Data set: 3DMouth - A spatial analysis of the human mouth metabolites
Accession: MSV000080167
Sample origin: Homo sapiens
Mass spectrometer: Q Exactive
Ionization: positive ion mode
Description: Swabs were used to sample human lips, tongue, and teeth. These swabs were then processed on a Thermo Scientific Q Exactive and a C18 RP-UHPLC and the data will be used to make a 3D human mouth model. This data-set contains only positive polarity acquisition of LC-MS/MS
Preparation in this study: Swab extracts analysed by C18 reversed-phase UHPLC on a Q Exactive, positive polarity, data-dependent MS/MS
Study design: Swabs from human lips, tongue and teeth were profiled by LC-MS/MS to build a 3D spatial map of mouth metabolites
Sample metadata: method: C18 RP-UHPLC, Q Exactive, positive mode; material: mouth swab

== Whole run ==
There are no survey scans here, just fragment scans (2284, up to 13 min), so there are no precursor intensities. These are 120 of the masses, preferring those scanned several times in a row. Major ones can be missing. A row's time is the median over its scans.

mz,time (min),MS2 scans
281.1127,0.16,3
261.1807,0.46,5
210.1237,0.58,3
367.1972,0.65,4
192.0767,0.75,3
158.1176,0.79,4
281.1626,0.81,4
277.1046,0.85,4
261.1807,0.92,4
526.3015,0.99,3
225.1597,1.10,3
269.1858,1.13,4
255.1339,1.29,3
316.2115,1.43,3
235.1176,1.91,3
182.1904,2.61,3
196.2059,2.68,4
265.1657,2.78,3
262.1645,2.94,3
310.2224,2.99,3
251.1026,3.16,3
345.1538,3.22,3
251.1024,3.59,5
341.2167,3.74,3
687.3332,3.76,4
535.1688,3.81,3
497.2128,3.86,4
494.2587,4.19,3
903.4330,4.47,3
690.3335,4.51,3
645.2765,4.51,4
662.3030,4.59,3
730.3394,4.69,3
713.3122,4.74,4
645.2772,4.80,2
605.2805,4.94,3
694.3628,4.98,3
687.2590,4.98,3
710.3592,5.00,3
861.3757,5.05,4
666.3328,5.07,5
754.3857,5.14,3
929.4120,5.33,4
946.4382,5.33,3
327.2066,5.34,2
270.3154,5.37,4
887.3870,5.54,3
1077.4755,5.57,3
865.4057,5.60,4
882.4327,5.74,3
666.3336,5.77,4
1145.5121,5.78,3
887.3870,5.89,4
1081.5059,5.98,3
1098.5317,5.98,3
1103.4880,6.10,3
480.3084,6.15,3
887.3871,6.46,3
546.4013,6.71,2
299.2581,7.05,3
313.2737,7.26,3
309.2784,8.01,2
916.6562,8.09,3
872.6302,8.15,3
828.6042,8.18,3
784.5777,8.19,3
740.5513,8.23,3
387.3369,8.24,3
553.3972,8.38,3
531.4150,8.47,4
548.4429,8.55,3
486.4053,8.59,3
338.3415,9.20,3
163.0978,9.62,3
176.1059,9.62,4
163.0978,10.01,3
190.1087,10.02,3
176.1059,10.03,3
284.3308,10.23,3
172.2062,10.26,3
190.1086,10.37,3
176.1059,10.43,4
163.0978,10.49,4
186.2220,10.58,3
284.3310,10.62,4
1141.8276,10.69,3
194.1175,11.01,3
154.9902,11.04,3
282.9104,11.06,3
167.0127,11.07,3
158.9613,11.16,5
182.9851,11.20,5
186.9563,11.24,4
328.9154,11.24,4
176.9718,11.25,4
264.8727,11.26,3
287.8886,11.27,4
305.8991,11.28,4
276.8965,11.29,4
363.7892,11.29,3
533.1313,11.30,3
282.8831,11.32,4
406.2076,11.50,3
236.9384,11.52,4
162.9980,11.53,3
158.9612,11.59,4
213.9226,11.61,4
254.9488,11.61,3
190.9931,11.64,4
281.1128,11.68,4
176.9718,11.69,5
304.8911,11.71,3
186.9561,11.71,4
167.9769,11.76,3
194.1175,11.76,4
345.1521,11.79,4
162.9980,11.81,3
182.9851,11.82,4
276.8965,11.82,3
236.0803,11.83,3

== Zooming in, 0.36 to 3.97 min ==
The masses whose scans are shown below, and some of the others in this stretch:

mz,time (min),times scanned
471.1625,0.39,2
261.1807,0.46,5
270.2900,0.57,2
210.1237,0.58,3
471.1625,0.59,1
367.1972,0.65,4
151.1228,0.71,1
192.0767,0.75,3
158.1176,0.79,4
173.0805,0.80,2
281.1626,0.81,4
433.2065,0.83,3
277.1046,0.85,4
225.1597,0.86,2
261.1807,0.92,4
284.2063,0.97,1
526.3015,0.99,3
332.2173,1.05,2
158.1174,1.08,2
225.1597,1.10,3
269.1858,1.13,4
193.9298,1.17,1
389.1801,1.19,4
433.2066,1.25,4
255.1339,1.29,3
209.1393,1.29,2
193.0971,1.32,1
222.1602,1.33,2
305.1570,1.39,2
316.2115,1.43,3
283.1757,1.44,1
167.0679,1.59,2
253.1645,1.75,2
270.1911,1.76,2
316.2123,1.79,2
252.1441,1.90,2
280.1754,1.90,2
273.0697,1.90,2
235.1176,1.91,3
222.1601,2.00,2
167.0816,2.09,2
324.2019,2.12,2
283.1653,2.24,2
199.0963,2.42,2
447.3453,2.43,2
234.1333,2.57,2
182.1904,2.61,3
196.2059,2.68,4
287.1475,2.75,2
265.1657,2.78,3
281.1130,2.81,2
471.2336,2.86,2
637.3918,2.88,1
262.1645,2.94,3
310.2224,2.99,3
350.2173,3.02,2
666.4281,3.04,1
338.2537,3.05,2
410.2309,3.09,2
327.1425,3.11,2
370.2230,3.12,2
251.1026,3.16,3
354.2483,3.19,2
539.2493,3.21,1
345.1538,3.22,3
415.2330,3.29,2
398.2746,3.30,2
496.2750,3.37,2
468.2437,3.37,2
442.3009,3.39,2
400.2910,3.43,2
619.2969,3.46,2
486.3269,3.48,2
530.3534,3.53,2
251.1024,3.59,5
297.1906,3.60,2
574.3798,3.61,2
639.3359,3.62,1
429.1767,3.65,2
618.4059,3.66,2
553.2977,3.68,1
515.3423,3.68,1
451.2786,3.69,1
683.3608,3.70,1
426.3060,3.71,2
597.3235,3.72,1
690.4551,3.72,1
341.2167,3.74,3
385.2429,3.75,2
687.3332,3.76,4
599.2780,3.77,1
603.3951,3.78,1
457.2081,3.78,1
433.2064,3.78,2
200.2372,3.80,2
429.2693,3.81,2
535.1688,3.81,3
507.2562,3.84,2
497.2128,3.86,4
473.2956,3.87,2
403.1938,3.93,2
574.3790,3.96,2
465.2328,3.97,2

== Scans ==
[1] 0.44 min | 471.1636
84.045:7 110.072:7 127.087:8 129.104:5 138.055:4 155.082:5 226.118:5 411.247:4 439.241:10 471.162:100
Low-mass fragments fit 84.045 C4H6NO+. Often a marker: 84.045 (glutamate or glutamine fragment); isomers are possible. No formula scored well. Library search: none.

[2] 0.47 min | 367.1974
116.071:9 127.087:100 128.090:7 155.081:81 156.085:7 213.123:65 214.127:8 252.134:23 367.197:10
[M+H]+ of C17H26N4O5; probably NCC(=O)N1CCCC1C(=O)N1CCCC1C(=O)N1CCCC1C(=O)O or a near isomer. (p = 0.74). Likely class: Polypeptides.
Peaks:
  116.071 C5H10NO2+
  127.087 C6H11N2O+
  213.123 C10H17N2O3+
  252.134 C12H18N3O3+
  367.197 C17H27N4O5+ (precursor)

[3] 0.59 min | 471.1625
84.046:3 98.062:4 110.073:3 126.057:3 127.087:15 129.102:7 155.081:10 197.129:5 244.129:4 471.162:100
Low-mass fragments fit 84.046 C4H6NO+. Often a marker: 84.046 (glutamate or glutamine fragment); isomers are possible. No formula scored well. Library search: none.

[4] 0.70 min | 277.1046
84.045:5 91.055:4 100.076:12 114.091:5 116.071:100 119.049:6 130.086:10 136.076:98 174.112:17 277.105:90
Best ion formula, uncertain: C10H22KO6+. This ion alone may not settle the call. Much of the strong signal is not assigned to this ion.

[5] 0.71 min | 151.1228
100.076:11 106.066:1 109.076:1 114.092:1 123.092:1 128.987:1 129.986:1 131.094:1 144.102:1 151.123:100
Best ion formula, uncertain: C9H15N2+.

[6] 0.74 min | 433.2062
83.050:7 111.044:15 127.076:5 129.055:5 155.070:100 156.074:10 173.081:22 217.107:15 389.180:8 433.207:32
Tentatively 1,4,7,14,17,20-hexaoxacyclohexacosane-8,13,21,26-tetrone, O=C1CCCCC(=O)OCCOCCOC(=O)CCCCC(=O)OCCOCCO1 (C20H32O10, [M+H]+). (p = 0.67). Likely class: Carboxylic acids and derivatives.
Peaks:
  83.050 C5H7O+
  111.044 C6H7O2+
  127.076 C7H11O2+
  129.055 C6H9O3+
  217.107 C10H17O5+
  389.180 C18H29O9+ (C2H4O lost)
  433.207 C20H33O10+ (precursor)
Ranked candidates for C20H32O10 [M+H]+:
  1,4,7,14,17,20-hexaoxacyclohexacosane-8,13,21,26-tetrone, O=C1CCCCC(=O)OCCOCCOC(=O)CCCCC(=O)OCCOCCO1, p=67%
  something else, p=33%

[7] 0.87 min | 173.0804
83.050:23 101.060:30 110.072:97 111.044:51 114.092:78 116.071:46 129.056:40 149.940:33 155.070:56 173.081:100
The ion is C8H13O4+. This scan alone may not settle the call. Much of the strong signal is not assigned to this ion.

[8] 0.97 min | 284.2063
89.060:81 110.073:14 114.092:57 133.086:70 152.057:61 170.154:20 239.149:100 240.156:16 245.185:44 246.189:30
Best ion formula, uncertain: C12H30NO6+. This scan alone may not settle the call. (p = 0.77).
Peaks:
  89.060 C4H9O2+
  133.086 C6H13O3+
  152.057 C4H10NO5+
  170.154 C10H20NO+
  239.149 C10H23O6+ (C2H7N lost)

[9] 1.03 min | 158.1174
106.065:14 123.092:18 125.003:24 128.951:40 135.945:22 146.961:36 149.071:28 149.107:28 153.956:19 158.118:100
Best ion formula, uncertain: C8H16NO2+. This ion alone may not settle the call. Much of the strong signal is not assigned to this ion.

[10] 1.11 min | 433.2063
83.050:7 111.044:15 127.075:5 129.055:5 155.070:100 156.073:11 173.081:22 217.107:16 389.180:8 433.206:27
Tentatively 1,4,7,14,17,20-hexaoxacyclohexacosane-8,13,21,26-tetrone, O=C1CCCCC(=O)OCCOCCOC(=O)CCCCC(=O)OCCOCCO1 (C20H32O10, [M+H]+). (p = 0.67). Likely class: Carboxylic acids and derivatives.
Peaks:
  83.050 C5H7O+
  111.044 C6H7O2+
  127.075 C7H11O2+
  129.055 C6H9O3+
  217.107 C10H17O5+
  389.180 C18H29O9+ (C2H4O lost)
  433.206 C20H33O10+ (precursor)
Ranked candidates for C20H32O10 [M+H]+:
  1,4,7,14,17,20-hexaoxacyclohexacosane-8,13,21,26-tetrone, O=C1CCCCC(=O)OCCOCCOC(=O)CCCCC(=O)OCCOCCO1, p=67%
  something else, p=33%

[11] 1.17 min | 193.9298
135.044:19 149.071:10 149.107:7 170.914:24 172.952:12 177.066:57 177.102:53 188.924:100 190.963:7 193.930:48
No formula scored well. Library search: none.

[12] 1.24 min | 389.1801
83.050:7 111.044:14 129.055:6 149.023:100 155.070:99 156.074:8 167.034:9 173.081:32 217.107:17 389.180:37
Tentatively 1,4,7,14,17-pentaoxacyclotricosane-8,13,18,23-tetrone, O=C1CCCCC(=O)OCCOC(=O)CCCCC(=O)OCCOCCO1 (C18H28O9, [M+H]+). (p = 0.65).
Peaks:
  83.050 C5H7O+
  111.044 C6H7O2+
  129.055 C6H9O3+
  149.023 C8H5O3+
  167.034 C8H7O4+
  217.107 C10H17O5+
  389.180 C18H29O9+ (precursor)
Ranked candidates for C18H28O9 [M+H]+:
  1,4,7,14,17-pentaoxacyclotricosane-8,13,18,23-tetrone, O=C1CCCCC(=O)OCCOC(=O)CCCCC(=O)OCCOCCO1, p=65%
  something else, p=35%

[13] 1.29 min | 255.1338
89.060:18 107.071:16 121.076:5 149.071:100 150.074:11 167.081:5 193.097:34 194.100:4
[M+H]+ of C12H18N2O4; a weak lead is Cc1ccc(NC(=O)OCCOCCO)cc1N or something close to it. (p = 0.51). Likely class: Benzene and substituted derivatives.
Peaks:
  89.060 C4H9O2+
  107.071 C4H11O3+
  121.076 C7H9N2+
  149.071 C8H9N2O+
  167.081 C8H11N2O2+ (C4H8O2 lost)
  193.097 C10H13N2O2+ (C2H6O2 lost)
Ranked candidates for C12H18N2O4 [M+H]+:
  Cc1ccc(NC(=O)OCCOCCO)cc1N, p=39%
  Cc1ccc(N)cc1NC(=O)OCCOCCO, p=21%
  Cc1c(N)cccc1NC(=O)OCCOCCO, p=15%
  something else, p=25%

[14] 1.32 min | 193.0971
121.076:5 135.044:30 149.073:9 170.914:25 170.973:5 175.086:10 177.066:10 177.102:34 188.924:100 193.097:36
Best ion formula, uncertain: C10H13N2O2+. This spectrum alone may not be enough to confirm it. Much of the strong signal is not assigned to this ion.

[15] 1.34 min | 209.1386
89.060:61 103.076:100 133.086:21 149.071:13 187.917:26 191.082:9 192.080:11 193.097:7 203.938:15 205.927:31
Likely COCCOCCOCCOCCO (C9H20O5, [M+H]+). (p = 0.73). Likely class: Organooxygen compounds.
Peaks:
  89.060 C4H9O2+
  103.076 C5H11O2+ (piece *CCOCCOC)
  133.086 C6H13O3+ (C3H8O2 lost)
Ranked candidates for C9H20O5 [M+H]+:
  COCCOCCOCCOCCO, p=73%
  something else, p=27%

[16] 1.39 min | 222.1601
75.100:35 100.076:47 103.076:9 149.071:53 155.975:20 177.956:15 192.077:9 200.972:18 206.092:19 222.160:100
The ion is C12H20N3O+. This scan alone may not settle the call.

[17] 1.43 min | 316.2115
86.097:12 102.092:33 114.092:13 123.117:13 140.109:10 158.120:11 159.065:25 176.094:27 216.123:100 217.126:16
Low-mass fragments fit 123.117 C9H15+, 86.097 C5H12N+. Tentative formulas, best first: C16H30NO5+, score 0.49. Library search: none.

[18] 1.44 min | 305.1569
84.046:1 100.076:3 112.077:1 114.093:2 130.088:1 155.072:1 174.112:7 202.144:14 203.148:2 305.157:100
Best ion formula, uncertain: C12H26NaO7+. This scan alone may not settle the call.

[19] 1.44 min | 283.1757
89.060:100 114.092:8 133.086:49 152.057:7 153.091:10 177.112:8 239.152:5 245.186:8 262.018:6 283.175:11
C12H26O7, seen as [M+H]+; assigned to Hexaethylene glycol, OCCOCCOCCOCCOCCOCCO. (p = 0.91). Likely class: Organooxygen compounds.
Peaks:
  89.060 C4H9O2+ (piece *CCOCCO)
  133.086 C6H13O3+ (piece *CCOCCOCCO)
  153.091 C9H13O2+
  177.112 C8H17O4+ (piece *CCOCCOCCOCCO)
  283.175 C12H27O7+ (precursor)
Ranked candidates for C12H26O7 [M+H]+:
  Hexaethylene glycol, OCCOCCOCCOCCOCCOCCO, p=91%
  something else, p=9%

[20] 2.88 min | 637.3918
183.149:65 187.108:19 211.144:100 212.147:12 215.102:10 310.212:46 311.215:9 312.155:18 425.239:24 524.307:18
Likely formula C31H52N6O8 ([M+H]+, ion C31H53N6O8+). (p = 0.96).
Peaks:
  183.149 C10H19N2O+
  187.108 C8H15N2O3+
  211.144 C11H19N2O2+
  215.102 C9H15N2O4+
  310.212 C16H28N3O3+
  524.307 C25H42N5O7+

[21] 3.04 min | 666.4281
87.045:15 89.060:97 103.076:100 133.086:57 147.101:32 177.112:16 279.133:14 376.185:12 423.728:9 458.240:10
Likely formula C29H60O15 ([M+NH4]+, ion C29H64NO15+). (p = 0.98).
Peaks:
  87.045 C4H7O2+
  89.060 C4H9O2+
  103.076 C5H11O2+
  133.086 C6H13O3+
  147.101 C7H15O3+
  177.112 C8H17O4+

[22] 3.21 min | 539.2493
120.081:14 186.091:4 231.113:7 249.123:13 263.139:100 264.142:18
The ion is C28H35N4O7+. (p = 1.00).
Peaks:
  120.081 C8H10N+
  186.091 C12H12NO+
  231.113 C13H15N2O2+
  249.123 C13H17N2O3+
  263.139 C14H19N2O3+

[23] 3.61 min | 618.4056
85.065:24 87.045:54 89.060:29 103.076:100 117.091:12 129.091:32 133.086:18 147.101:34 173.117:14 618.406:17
Tentatively C=CCOCCOCCOCCOCCOCCOCCOCCOCCOCCOCCOCCOCCOC (C28H56O13, [M+NH4]+). (p = 0.58).
Peaks:
  85.065 C5H9O+
  87.045 C4H7O2+
  89.060 C4H9O2+
  103.076 C5H11O2+
  117.091 C6H13O2+
  129.091 C7H13O2+
  133.086 C6H13O3+
  147.101 C7H15O3+
  173.117 C9H17O3+
  618.406 C28H60NO13+ (precursor)
Ranked candidates for C28H56O13 [M+NH4]+:
  C=CCOCCOCCOCCOCCOCCOCCOCCOCCOCCOCCOCCOCCOC, p=58%
  COCCOCCOCCOCCOCCOCCOCCOCCOCCOCCOCCOC1CCCCO1, p=5%
  C=COCCCOCCOCCOCCOCCOCCOCCOCCOCCOCCOCCOCCOC, p=3%
  something else, p=34%

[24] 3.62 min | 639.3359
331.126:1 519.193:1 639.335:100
Appears at about the same time as scan 23, and together they fit one molecule, C28H56O13, as [M+NH4]+ there and [M+K]+ here. That would make the ion C28H56KO13+.
Peaks:
  331.126 C11H23O11+
  639.335 C28H56KO13+ (precursor)

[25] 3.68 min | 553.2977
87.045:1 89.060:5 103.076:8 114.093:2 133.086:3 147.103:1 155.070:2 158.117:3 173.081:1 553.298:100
Likely formula C24H50O11 ([M+K]+, ion C24H50KO11+). (p = 0.91). Likely class: Organooxygen compounds. This ion alone may not settle the call.
Peaks:
  87.045 C4H7O2+
  89.060 C4H9O2+
  103.076 C5H11O2+
  133.086 C6H13O3+
  553.298 C24H50KO11+ (precursor)

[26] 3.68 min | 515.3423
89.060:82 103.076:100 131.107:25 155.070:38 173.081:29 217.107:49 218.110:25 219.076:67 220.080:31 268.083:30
Appears at about the same time as scan 25, and together they fit one molecule, C24H50O11, as [M+K]+ there and [M+H]+ here. So this ion is probably C24H51O11+.
Peaks:
  89.060 C4H9O2+
  103.076 C5H11O2+
  131.107 C7H15O2+
  217.107 C10H17O5+
  218.110 C17H14+•
Ranked candidates for C24H50O11 [M+H]+:
  COCCOCCOCCOCCOCCOCCOCCOCCOCCOCCOC(C)C, p=41%
  something else, p=59%

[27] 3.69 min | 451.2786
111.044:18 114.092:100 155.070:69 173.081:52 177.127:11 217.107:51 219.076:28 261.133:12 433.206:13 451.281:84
Likely formula C24H38N2O6 ([M+H]+, ion C24H39N2O6+). (p = 0.87).
Peaks:
  111.044 C6H7O2+
  114.092 C6H12NO+
  177.127 C12H17O+
  217.107 C10H17O5+
  219.076 C11H11N2O3+
  261.133 C12H21O6+
  451.281 C24H39N2O6+ (precursor)

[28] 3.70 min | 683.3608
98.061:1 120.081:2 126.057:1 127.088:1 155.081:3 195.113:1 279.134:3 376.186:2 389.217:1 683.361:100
Low-mass fragments fit 120.081 C8H10N+. Often a marker: 120.081 (phenylalanine immonium); isomers are possible. No formula scored well. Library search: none.

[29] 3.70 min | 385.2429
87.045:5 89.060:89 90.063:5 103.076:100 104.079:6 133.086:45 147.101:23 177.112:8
Tentatively COCCOCCOCCOCCOCCOCCOCCOCCO (C17H36O9, [M+H]+). (p = 0.53).
Peaks:
  87.045 C4H7O2+
  89.060 C4H9O2+
  103.076 C5H11O2+
  133.086 C6H13O3+
  147.101 C7H15O3+
  177.112 C8H17O4+
Ranked candidates for C17H36O9 [M+H]+:
  COCCOCCOCCOCCOCCOCCOCCOCCO, p=53%
  something else, p=47%

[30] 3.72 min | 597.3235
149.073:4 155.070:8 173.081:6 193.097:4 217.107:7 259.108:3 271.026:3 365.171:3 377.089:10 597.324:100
Best ion formula, uncertain: C26H54KO12+. This ion alone may not settle the call.

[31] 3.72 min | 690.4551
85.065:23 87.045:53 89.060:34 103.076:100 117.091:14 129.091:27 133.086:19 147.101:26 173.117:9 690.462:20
Low-mass fragments fit 89.060 C4H9O2+, 87.045 C4H7O2+, 85.065 C5H9O+. Often a marker: 89.060 (polyethylene glycol unit); isomers are possible. Tentative formulas, best first: C39H64NO9+, score 0.14. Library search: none.

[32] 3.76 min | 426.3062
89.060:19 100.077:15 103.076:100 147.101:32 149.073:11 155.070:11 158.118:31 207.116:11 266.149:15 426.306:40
Best ion formula, uncertain: C20H44NO8+. (p = 0.68).
Peaks:
  89.060 C4H9O2+
  103.076 C5H11O2+
  147.101 C7H15O3+
  158.118 C8H16NO2+
  426.306 C20H44NO8+ (precursor)

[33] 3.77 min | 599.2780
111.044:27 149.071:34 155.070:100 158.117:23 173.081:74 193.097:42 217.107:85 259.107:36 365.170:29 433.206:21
Tentative formulas, best first: C23H43N4O14+, score 0.15; C32H43N2O7S+, score 0.12; C35H39N2O7+, score 0.08. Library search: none.

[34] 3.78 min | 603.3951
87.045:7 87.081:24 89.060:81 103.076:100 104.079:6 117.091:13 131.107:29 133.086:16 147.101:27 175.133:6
Best ion formula, uncertain: C28H59O13+. (p = 0.79). Likely class: Organooxygen compounds.
Peaks:
  87.045 C4H7O2+
  87.081 C5H11O+
  89.060 C4H9O2+
  103.076 C5H11O2+
  117.091 C6H13O2+
  131.107 C7H15O2+
  133.086 C6H13O3+
  147.101 C7H15O3+
  175.133 C9H19O3+

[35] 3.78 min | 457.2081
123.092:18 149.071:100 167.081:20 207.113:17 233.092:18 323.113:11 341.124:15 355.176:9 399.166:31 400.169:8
Low-mass fragments fit 123.092 C7H11N2+. Tentative formulas, best first: C23H29N4O6+, score 0.17. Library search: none.

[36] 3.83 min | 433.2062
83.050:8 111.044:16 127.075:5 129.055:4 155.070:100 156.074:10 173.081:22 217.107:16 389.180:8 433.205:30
Tentatively 1,4,7,14,17,20-hexaoxacyclohexacosane-8,13,21,26-tetrone, O=C1CCCCC(=O)OCCOCCOC(=O)CCCCC(=O)OCCOCCO1 (C20H32O10, [M+H]+). (p = 0.67). Likely class: Carboxylic acids and derivatives.
Peaks:
  83.050 C5H7O+
  111.044 C6H7O2+
  127.075 C7H11O2+
  129.055 C6H9O3+
  217.107 C10H17O5+
  389.180 C18H29O9+ (C2H4O lost)
  433.205 C20H33O10+ (precursor)
Ranked candidates for C20H32O10 [M+H]+:
  1,4,7,14,17,20-hexaoxacyclohexacosane-8,13,21,26-tetrone, O=C1CCCCC(=O)OCCOCCOC(=O)CCCCC(=O)OCCOCCO1, p=67%
  something else, p=33%

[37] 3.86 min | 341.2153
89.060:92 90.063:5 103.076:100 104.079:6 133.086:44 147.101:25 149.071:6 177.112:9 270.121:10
[M+H]+ of C15H32O8; a weak lead is COCCOCCOCCOCCOCCOCCOCCO or something close to it. (p = 0.52). Likely class: Organooxygen compounds.
Peaks:
  89.060 C4H9O2+
  103.076 C5H11O2+
  133.086 C6H13O3+
  147.101 C7H15O3+
  177.112 C8H17O4+
Ranked candidates for C15H32O8 [M+H]+:
  COCCOCCOCCOCCOCCOCCOCCO, p=50%
  something else, p=50%

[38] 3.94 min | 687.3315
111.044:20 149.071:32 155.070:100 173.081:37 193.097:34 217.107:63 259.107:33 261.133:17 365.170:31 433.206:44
Best ion formula, uncertain: C32H51N2O14+. (p = 0.85).
Peaks:
  111.044 C6H7O2+
  149.071 C8H9N2O+
  193.097 C10H13N2O2+
  217.107 C10H17O5+
  259.107 C14H15N2O3+
  261.133 C12H21O6+
  365.170 C18H25N2O6+

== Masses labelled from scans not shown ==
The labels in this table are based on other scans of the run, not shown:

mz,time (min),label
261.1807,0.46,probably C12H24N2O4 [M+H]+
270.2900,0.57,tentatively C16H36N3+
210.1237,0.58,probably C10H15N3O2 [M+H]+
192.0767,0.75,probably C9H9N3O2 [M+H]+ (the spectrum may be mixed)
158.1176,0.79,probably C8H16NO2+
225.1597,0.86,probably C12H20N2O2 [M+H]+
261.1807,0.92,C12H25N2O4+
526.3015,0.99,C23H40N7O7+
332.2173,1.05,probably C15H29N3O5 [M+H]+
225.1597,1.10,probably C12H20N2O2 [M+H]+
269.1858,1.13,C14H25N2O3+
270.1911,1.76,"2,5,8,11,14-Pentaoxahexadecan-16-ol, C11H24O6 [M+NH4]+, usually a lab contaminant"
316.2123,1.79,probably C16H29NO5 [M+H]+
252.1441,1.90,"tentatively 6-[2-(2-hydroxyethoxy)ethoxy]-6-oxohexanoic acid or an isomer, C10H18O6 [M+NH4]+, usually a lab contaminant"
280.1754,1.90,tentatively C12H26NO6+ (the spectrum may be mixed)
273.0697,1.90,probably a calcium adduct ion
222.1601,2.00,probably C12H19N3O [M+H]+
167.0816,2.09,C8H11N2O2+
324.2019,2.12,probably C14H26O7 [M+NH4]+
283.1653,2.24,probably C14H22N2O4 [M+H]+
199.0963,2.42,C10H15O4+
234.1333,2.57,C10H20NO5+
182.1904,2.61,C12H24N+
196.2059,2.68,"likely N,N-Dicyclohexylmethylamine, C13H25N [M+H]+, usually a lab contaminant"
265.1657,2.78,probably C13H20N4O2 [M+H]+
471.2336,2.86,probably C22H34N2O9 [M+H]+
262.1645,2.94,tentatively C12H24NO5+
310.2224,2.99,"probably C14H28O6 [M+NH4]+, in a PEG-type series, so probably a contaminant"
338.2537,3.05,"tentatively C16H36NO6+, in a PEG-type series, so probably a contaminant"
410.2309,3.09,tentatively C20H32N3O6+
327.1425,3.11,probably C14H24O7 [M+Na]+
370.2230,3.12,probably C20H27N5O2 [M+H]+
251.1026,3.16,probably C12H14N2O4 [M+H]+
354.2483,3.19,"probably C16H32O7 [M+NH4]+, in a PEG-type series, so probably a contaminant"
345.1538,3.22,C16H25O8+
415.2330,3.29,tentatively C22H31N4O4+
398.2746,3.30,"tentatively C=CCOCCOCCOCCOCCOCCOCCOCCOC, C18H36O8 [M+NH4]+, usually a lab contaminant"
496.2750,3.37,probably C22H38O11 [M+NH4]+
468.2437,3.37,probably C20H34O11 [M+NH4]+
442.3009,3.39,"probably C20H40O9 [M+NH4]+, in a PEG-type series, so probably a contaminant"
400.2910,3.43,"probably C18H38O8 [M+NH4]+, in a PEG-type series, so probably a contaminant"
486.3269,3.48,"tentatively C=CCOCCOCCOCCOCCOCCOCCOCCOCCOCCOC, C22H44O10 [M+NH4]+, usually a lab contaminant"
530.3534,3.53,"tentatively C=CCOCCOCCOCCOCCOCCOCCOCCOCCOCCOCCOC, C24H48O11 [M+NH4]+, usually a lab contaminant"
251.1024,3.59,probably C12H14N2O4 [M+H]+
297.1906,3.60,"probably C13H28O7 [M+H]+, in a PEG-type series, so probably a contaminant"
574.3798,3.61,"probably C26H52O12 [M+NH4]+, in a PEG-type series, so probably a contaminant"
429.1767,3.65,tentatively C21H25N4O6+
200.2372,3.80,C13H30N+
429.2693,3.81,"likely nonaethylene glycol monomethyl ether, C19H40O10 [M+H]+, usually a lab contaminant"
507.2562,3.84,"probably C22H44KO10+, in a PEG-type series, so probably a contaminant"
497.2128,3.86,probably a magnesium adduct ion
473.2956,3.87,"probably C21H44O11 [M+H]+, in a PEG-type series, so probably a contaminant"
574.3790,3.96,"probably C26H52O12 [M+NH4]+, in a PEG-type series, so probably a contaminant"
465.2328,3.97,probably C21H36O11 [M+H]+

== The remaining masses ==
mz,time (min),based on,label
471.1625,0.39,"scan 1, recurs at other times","not assigned (perhaps background, or a peak's tail)"
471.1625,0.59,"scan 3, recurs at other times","not assigned (perhaps background, or a peak's tail)"
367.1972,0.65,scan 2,"likely NCC(=O)N1CCCC1C(=O)N1CCCC1C(=O)N1CCCC1C(=O)O or an isomer, C17H26N4O5 [M+H]+"
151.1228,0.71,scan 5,tentatively C9H15N2+
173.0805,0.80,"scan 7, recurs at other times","probably C8H13O4+ (the spectrum may be mixed) (perhaps background, or a peak's tail)"
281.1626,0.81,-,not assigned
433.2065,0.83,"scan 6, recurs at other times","tentatively 1,4,7,14,17,20-hexaoxacyclohexacosane-8,13,21,26-tetrone, C20H32O10 [M+H]+, usually a lab contaminant (perhaps background, or a peak's tail)"
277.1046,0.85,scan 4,tentatively C10H22KO6+ (the spectrum may be mixed)
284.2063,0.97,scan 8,tentatively C12H30NO6+
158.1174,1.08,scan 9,tentatively C8H16NO2+ (the spectrum may be mixed)
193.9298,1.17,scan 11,not assigned
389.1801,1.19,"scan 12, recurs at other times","tentatively 1,4,7,14,17-pentaoxacyclotricosane-8,13,18,23-tetrone, C18H28O9 [M+H]+, usually a lab contaminant (perhaps background, or a peak's tail)"
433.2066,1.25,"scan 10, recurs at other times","tentatively 1,4,7,14,17,20-hexaoxacyclohexacosane-8,13,21,26-tetrone, C20H32O10 [M+H]+, usually a lab contaminant (perhaps background, or a peak's tail)"
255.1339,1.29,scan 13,"tentatively Cc1ccc(NC(=O)OCCOCCO)cc1N or an isomer, C12H18N2O4 [M+H]+"
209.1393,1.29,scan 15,"likely COCCOCCOCCOCCO, C9H20O5 [M+H]+, usually a lab contaminant"
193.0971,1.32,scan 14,tentatively C10H13N2O2+ (the spectrum may be mixed)
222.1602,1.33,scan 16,probably C12H20N3O+
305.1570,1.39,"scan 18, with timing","probably [M+Na]+ of the molecule that gives 283.1757 (Hexaethylene glycol), usually a lab contaminant"
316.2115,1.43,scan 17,not assigned
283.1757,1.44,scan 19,"Hexaethylene glycol, C12H26O7 [M+H]+, usually a lab contaminant"
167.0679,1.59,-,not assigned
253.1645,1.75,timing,"probably [M+H]+ of the molecule that gives 270.1911 (2,5,8,11,14-Pentaoxahexadecan-16-ol), usually a lab contaminant"
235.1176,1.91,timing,"probably [M+H]+ of the molecule that gives 252.1441 (C10H18O6), usually a lab contaminant"
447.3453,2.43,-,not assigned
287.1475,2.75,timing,probably [M+Na]+ of the molecule that gives 265.1657 (C13H20N4O2)
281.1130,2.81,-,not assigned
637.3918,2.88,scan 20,probably C31H52N6O8 [M+H]+
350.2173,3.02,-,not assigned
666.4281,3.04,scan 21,"probably C29H60O15 [M+NH4]+, in a PEG-type series, so probably a contaminant"
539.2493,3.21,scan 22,C28H35N4O7+
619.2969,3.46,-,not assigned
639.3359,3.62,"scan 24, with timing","probably [M+K]+ of the molecule that gives 618.4059 (tentatively C=CCOCCOCCOCCOCCOCCOCCOCCOCCOCCOCCOCCOCCOC), usually a lab contaminant"
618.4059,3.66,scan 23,"tentatively C=CCOCCOCCOCCOCCOCCOCCOCCOCCOCCOCCOCCOCCOC, C28H56O13 [M+NH4]+, usually a lab contaminant"
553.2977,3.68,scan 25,probably C24H50O11 [M+K]+
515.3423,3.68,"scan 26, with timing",probably [M+H]+ of the molecule that gives 553.2977 (C24H50O11)
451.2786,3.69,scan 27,probably C24H38N2O6 [M+H]+
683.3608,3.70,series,"probably an ethoxylated polymer, one of a series with steps of C2H4O"
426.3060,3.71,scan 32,"tentatively C20H44NO8+, in a PEG-type series, so probably a contaminant"
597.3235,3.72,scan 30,tentatively C26H54KO12+
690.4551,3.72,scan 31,not assigned
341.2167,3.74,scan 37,"tentatively COCCOCCOCCOCCOCCOCCOCCO or an isomer, C15H32O8 [M+H]+, usually a lab contaminant"
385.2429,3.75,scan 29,"tentatively COCCOCCOCCOCCOCCOCCOCCOCCO, C17H36O9 [M+H]+, usually a lab contaminant"
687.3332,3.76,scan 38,tentatively C32H51N2O14+
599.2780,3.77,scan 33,not assigned
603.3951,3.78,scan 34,tentatively C28H59O13+
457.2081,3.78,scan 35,not assigned
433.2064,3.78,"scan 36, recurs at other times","tentatively 1,4,7,14,17,20-hexaoxacyclohexacosane-8,13,21,26-tetrone, C20H32O10 [M+H]+, usually a lab contaminant (perhaps background, or a peak's tail)"
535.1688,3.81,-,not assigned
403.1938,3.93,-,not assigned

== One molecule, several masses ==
- At 1.44 min, 2 masses probably come from one molecule, Hexaethylene glycol (C12H26O7), usually a lab contaminant: 283.1757 [M+H]+ and 305.1570 [M+Na]+.
- At 1.76 min, 2 masses probably come from one molecule, 2,5,8,11,14-Pentaoxahexadecan-16-ol (C11H24O6), usually a lab contaminant: 270.1911 [M+NH4]+ and 253.1645 [M+H]+.
- At 1.90 min, 2 masses probably come from one molecule, tentatively 6-[2-(2-hydroxyethoxy)ethoxy]-6-oxohexanoic acid or an isomer (C10H18O6), usually a lab contaminant: 252.1441 [M+NH4]+ and 235.1176 [M+H]+.
- At 2.78 min, 2 masses probably come from one molecule, C13H20N4O2: 265.1657 [M+H]+ and 287.1475 [M+Na]+.
- At 3.66 min, 2 masses probably come from one molecule, tentatively C=CCOCCOCCOCCOCCOCCOCCOCCOCCOCCOCCOCCOCCOC (C28H56O13), usually a lab contaminant: 618.4059 [M+NH4]+ and 639.3359 [M+K]+.
- At 3.68 min, 2 masses probably come from one molecule, C24H50O11: 553.2977 [M+K]+ and 515.3423 [M+H]+.